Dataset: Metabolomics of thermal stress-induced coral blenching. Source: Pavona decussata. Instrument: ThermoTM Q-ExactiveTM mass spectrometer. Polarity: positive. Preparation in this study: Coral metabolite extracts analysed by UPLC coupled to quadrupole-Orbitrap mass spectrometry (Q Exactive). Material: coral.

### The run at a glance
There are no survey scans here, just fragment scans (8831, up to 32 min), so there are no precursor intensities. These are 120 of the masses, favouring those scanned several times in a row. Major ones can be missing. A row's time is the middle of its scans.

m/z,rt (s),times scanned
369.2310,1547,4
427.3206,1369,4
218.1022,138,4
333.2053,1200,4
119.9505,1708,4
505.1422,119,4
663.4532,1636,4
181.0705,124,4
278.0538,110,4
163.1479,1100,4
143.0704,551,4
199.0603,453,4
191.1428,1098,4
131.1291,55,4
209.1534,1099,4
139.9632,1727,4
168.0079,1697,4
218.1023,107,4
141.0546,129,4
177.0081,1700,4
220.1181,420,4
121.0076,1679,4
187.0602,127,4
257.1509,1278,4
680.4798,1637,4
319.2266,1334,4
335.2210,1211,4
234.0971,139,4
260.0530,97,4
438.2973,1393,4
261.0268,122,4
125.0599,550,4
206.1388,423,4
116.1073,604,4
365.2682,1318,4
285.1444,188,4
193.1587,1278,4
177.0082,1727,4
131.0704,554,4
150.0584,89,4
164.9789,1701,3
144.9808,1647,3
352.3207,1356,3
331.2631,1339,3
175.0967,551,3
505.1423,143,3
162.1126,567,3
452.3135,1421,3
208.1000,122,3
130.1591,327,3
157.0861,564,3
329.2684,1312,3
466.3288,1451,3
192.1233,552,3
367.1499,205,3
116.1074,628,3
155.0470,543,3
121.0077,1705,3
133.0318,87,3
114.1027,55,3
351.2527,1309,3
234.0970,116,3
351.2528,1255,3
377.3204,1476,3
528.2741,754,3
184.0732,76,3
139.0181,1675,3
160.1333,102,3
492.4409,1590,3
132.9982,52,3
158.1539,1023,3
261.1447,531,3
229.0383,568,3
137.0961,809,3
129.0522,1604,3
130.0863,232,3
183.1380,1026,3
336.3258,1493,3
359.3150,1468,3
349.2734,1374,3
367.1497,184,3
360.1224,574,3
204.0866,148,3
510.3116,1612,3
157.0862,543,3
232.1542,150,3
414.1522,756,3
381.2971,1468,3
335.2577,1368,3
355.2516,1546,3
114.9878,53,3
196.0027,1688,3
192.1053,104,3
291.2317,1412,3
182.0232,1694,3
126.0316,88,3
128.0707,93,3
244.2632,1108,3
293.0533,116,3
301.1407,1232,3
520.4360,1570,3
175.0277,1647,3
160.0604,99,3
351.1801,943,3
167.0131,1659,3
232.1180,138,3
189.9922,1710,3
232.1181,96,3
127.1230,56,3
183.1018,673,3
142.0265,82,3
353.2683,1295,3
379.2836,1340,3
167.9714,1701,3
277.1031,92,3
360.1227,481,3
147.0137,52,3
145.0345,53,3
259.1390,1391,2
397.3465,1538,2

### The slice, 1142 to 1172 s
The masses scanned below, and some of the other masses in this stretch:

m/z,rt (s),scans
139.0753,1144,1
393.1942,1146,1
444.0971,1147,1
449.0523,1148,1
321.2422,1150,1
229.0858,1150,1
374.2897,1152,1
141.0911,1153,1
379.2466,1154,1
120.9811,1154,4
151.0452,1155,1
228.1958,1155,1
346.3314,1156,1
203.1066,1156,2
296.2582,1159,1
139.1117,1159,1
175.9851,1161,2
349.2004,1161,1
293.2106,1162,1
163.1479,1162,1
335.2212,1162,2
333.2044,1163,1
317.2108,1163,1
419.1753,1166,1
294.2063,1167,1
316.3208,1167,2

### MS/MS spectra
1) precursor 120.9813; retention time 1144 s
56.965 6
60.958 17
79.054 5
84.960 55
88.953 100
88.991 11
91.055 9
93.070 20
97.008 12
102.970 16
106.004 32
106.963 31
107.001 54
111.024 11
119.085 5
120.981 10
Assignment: Precursor loses H2O to 102.970, 2 H2O to 84.960.

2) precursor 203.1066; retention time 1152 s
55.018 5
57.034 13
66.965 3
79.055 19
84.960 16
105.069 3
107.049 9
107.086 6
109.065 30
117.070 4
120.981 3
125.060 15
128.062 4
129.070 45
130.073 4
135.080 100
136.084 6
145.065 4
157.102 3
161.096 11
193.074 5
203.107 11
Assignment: The ion is C13H15O2+.
Fragment ions:
  203.107: C13H15O2+ precursor
  161.096: C11H13O+ (loss of C2H2O)
  135.080: C9H11O+ (loss of C4H4O)
  129.070: C10H9+ (loss of C3H6O2)
  125.060: C7H9O2+ (loss of C6H6)
  109.065: C7H9O+ (loss of C6H6O)
  107.086: C8H11+ (loss of C5H4O2)
  107.049: C7H7O+ (loss of C6H8O)
  79.055: C6H7+
  57.034: C3H5O+
  55.018: C3H3O+

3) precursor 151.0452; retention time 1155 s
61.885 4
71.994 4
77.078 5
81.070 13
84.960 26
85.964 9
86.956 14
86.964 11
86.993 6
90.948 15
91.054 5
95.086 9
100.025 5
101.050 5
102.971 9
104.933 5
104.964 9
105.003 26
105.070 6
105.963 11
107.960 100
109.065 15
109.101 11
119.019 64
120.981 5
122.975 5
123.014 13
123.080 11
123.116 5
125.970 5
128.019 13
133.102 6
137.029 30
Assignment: Precursor loses C2H4 to 123.014, CH4O to 119.019, C2H6O to 105.003. Fragments with one fitting formula: 105.070 C8H9+, 91.054 C7H7+.

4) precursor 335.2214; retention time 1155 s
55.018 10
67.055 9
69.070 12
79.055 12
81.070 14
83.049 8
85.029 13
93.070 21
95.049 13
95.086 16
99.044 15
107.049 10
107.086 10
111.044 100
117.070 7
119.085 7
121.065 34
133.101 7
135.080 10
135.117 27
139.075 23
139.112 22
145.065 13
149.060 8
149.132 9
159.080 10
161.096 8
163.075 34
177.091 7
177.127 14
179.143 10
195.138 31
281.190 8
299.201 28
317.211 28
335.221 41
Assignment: The ion is C20H31O4+.
Fragment ions:
  335.221: C20H31O4+ precursor
  317.211: C20H29O3+ (loss of H2O)
  299.201: C20H27O2+ (loss of 2 H2O)
  281.190: C20H25O+ (loss of 3 H2O)
  195.138: C12H19O2+
  179.143: C12H19O+
  177.127: C12H17O+
  177.091: C11H13O2+
  163.075: C10H11O2+
  161.096: C11H13O+
  159.080: C11H11O+
  149.132: C11H17+
  149.060: C9H9O2+
  145.065: C10H9O+
  139.112: C9H15O+
  139.075: C8H11O2+
  135.117: C10H15+
  135.080: C9H11O+
  133.101: C10H13+
  121.065: C8H9O+
  119.085: C9H11+
  117.070: C9H9+
  111.044: C6H7O2+
  107.086: C8H11+
  107.049: C7H7O+
  99.044: C5H7O2+
  95.086: C7H11+
  95.049: C6H7O+
  93.070: C7H9+
  85.029: C4H5O2+
  83.049: C5H7O+
  81.070: C6H9+
  79.055: C6H7+
  69.070: C5H9+
  67.055: C5H7+
  55.018: C3H3O+

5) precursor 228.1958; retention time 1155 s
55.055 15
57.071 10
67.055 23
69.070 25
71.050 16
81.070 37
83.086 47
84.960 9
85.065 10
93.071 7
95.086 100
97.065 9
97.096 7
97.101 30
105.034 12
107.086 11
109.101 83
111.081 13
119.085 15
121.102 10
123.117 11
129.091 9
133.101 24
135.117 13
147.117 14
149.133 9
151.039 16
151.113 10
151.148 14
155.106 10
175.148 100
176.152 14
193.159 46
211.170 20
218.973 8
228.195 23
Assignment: The ion is C13H26NO2+. Class: Fatty Acyls.
Fragment ions:
  228.195: C13H26NO2+ precursor
  211.170: C13H23O2+ (loss of NH3)
  193.159: C13H21O+ (loss of H2O + NH3)
  175.148: C13H19+ (loss of 2 H2O + NH3)
  155.106: C9H15O2+ (loss of C4H11N)
  151.148: C11H19+ (loss of C2H7NO2)
  151.113: C10H15O+
  149.133: C11H17+
  147.117: C11H15+
  135.117: C10H15+
  133.101: C10H13+
  129.091: C7H13O2+ (loss of C6H13N)
  123.117: C9H15+
  121.102: C9H13+
  119.085: C9H11+
  111.081: C7H11O+
  109.101: C8H13+
  107.086: C8H11+
  97.101: C7H13+
  97.065: C6H9O+
  95.086: C7H11+
  93.071: C7H9+
  85.065: C5H9O+
  83.086: C6H11+
  81.070: C6H9+
  71.050: C4H7O+
  69.070: C5H9+
  67.055: C5H7+
  57.071: C4H9+
  55.055: C4H7+

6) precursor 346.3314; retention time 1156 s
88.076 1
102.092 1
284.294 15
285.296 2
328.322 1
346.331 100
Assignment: Tentatively 2-[2-(2-hydroxyethoxy)ethyl-tetradecylamino]ethanol, CCCCCCCCCCCCCCN(CCO)CCOCCO or a related isomer (C20H43NO3, [M+H]+).
Fragment ions:
  346.331: C20H44NO3+ precursor
  328.322: C20H42NO2+ (loss of H2O)
  284.294: C18H38NO+ (loss of C2H6O2)
  102.092: C5H12NO+
  88.076: C4H10NO+

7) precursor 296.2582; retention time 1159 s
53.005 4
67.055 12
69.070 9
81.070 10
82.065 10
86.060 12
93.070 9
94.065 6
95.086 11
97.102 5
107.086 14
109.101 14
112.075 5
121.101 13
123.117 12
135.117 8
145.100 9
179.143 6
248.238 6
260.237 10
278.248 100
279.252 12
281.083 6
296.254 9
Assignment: The ion is C18H34NO2+.
Fragment ions:
  278.248: C18H32NO+ (loss of H2O)
  248.238: C17H30N+ (loss of CH4O2)
  179.143: C12H19O+
  145.100: C11H13+
  135.117: C10H15+
  123.117: C9H15+
  121.101: C9H13+
  112.075: C6H10NO+
  109.101: C8H13+
  107.086: C8H11+
  97.102: C7H13+
  95.086: C7H11+
  94.065: C6H8N+
  93.070: C7H9+
  86.060: C4H8NO+
  82.065: C5H8N+
  81.070: C6H9+
  69.070: C5H9+
  67.055: C5H7+

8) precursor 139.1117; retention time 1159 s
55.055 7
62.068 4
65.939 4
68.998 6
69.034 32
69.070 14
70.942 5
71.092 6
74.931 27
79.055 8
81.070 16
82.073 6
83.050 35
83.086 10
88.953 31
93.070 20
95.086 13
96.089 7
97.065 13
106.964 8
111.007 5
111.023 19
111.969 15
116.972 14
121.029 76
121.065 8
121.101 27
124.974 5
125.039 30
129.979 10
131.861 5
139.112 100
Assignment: The ion is C9H15O+.

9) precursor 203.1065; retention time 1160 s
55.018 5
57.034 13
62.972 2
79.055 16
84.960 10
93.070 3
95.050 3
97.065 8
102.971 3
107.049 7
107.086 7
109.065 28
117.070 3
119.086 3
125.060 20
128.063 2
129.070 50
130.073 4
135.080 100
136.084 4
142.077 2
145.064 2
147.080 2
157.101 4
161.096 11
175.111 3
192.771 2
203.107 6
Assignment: The ion is C13H15O2+.
Fragment ions:
  203.107: C13H15O2+ precursor
  161.096: C11H13O+ (loss of C2H2O)
  157.101: C12H13+ (loss of CH2O2)
  135.080: C9H11O+ (loss of C4H4O)
  129.070: C10H9+ (loss of C3H6O2)
  125.060: C7H9O2+ (loss of C6H6)
  109.065: C7H9O+ (loss of C6H6O)
  107.086: C8H11+ (loss of C5H4O2)
  107.049: C7H7O+ (loss of C6H8O)
  97.065: C6H9O+
  79.055: C6H7+
  57.034: C3H5O+
  55.018: C3H3O+

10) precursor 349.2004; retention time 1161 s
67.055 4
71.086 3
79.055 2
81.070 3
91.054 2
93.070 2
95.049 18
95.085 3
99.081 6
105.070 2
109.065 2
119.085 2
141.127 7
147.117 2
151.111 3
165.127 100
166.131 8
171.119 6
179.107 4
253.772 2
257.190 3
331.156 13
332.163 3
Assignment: C20H29O5+; most likely C20H28O5 as [M+H]+. No structure assigned.
Fragment ions:
  165.127: C11H17O+
  141.127: C9H17O+
  99.081: C6H11O+
  95.049: C6H7O+

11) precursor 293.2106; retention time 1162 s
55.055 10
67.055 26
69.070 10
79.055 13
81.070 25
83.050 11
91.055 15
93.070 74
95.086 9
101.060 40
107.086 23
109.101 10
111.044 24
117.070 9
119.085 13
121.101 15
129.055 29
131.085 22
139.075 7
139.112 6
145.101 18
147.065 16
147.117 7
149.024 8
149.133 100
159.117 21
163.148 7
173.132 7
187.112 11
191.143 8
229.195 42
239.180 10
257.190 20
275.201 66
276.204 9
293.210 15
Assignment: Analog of FA 20:4;O; mass difference -28.0313, -C2H4. That gives C18H28O3 ([M+H]+). Suggests C2H4 fewer (chain two carbons shorter). The scaffold is a hypothesis.
Fragment ions:
  293.210: C18H29O3+ precursor
  275.201: C18H27O2+ (loss of H2O)
  257.190: C18H25O+ (loss of 2 H2O)
  239.180: C18H23+ (loss of 3 H2O)
  229.195: C17H25+ (loss of CH2O2 + H2O)
  173.132: C13H17+
  159.117: C12H15+
  149.133: C11H17+
  147.117: C11H15+
  145.101: C11H13+
  131.085: C10H11+
  129.055: C6H9O3+
  121.101: C9H13+
  119.085: C9H11+
  117.070: C9H9+
  111.044: C6H7O2+
  109.101: C8H13+
  107.086: C8H11+
  101.060: C5H9O2+
  95.086: C7H11+
  93.070: C7H9+
  91.055: C7H7+
  83.050: C5H7O+
  81.070: C6H9+
  79.055: C6H7+
  69.070: C5H9+
  67.055: C5H7+
  55.055: C4H7+

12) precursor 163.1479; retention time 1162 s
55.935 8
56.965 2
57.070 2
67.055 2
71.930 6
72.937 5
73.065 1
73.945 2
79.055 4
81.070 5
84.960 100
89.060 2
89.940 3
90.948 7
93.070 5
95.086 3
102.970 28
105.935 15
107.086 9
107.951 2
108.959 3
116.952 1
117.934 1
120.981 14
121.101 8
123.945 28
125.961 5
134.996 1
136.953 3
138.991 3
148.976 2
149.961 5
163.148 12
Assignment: The ion is C12H19+. A better scan would help confirm this. Much of the strong signal is not assigned to this ion.

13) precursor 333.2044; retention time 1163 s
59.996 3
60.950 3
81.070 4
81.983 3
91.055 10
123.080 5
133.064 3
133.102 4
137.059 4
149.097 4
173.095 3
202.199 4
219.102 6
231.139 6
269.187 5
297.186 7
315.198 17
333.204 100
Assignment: Fragments with one fitting formula: 149.097 C10H13O+, 133.102 C10H13+, 91.055 C7H7+, 81.070 C6H9+. Possible markers: 91.055 (benzyl or tropylium).

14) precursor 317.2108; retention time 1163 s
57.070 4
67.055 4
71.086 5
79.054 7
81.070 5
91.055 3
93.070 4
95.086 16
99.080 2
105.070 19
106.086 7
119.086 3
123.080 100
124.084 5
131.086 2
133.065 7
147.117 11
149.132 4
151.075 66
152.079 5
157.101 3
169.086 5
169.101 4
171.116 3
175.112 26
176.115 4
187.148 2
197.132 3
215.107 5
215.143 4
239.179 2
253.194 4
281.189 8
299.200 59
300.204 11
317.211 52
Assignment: The ion is C20H29O3+.
Fragment ions:
  317.211: C20H29O3+ precursor
  299.200: C20H27O2+ (loss of H2O)
  281.189: C20H25O+ (loss of 2 H2O)
  215.143: C15H19O+
  215.107: C14H15O2+
  175.112: C12H15O+
  169.086: C9H13O3+
  151.075: C9H11O2+
  147.117: C11H15+
  133.065: C9H9O+
  123.080: C8H11O+
  105.070: C8H9+
  95.086: C7H11+
  93.070: C7H9+
  81.070: C6H9+
  79.054: C6H7+
  71.086: C5H11+

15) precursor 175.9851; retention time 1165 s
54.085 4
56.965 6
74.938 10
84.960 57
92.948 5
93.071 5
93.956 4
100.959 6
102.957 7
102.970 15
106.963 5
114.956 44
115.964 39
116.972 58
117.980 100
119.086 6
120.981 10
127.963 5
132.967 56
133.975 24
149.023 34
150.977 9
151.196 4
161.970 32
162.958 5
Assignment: Likely inorganic or metal-containing ion.

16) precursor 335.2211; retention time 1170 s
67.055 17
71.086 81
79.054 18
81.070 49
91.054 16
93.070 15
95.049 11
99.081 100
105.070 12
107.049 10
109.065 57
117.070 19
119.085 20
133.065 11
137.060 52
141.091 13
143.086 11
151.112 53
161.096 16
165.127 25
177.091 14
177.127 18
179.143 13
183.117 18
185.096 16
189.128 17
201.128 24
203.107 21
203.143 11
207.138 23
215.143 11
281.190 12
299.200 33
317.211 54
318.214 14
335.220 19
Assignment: The ion is C20H31O4+.
Fragment ions:
  335.220: C20H31O4+ precursor
  317.211: C20H29O3+ (loss of H2O)
  299.200: C20H27O2+ (loss of 2 H2O)
  281.190: C20H25O+ (loss of 3 H2O)
  215.143: C15H19O+
  207.138: C13H19O2+
  203.143: C14H19O+
  203.107: C13H15O2+
  201.128: C14H17O+
  189.128: C13H17O+
  183.117: C14H15+
  179.143: C12H19O+
  177.127: C12H17O+
  177.091: C11H13O2+
  165.127: C11H17O+
  161.096: C11H13O+
  151.112: C10H15O+
  143.086: C11H11+
  141.091: C8H13O2+
  137.060: C8H9O2+
  133.065: C9H9O+
  119.085: C9H11+
  117.070: C9H9+
  109.065: C7H9O+
  107.049: C7H7O+
  105.070: C8H9+
  99.081: C6H11O+
  95.049: C6H7O+
  93.070: C7H9+
  91.054: C7H7+
  81.070: C6H9+
  79.054: C6H7+
  71.086: C5H11+
  67.055: C5H7+

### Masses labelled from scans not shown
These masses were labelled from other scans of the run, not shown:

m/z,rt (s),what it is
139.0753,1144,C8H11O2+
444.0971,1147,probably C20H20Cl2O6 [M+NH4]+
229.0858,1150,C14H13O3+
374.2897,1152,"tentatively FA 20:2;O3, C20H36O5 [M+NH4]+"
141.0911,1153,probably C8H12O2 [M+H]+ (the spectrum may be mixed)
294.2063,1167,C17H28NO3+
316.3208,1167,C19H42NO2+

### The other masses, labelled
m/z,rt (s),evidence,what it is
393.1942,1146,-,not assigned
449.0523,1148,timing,probably [M+Na]+ of the molecule that gives 444.0971 (C20H20Cl2O6)
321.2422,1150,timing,probably [M+H-2H2O]+ of the molecule that gives 374.2897 (tentatively FA 20:2;O3)
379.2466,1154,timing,probably [M+Na]+ of the molecule that gives 374.2897 (tentatively FA 20:2;O3)
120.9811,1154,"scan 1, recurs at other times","not assigned (perhaps background, or a peak's tail)"
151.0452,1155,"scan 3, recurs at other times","not assigned (perhaps background, or a peak's tail)"
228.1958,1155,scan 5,C13H26NO2+
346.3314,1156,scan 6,"tentatively 2-[2-(2-hydroxyethoxy)ethyl-tetradecylamino]ethanol or an isomer, C20H43NO3 [M+H]+, usually a lab contaminant"
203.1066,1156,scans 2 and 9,C13H15O2+
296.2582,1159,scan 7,C18H34NO2+
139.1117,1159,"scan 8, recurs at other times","probably C9H15O+ (perhaps background, or a peak's tail)"
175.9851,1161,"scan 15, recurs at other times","probably an inorganic or metal-containing ion (perhaps background, or a peak's tail)"
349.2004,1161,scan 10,probably C20H28O5 [M+H]+
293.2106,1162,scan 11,probably C18H28O3 [M+H]+
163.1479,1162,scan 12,probably C12H19+ (the spectrum may be mixed)
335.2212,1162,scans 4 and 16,C20H31O4+
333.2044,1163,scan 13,not assigned
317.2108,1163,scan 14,C20H29O3+
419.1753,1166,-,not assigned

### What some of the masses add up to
- At 1147 s, 2 masses probably come from one molecule, C20H20Cl2O6: 444.0971 [M+NH4]+ and 449.0523 [M+Na]+.
- At 1152 s, 3 masses probably come from one molecule, tentatively FA 20:2;O3 (C20H36O5): 374.2897 [M+NH4]+, 379.2466 [M+Na]+ and 321.2422 [M+H-2H2O]+.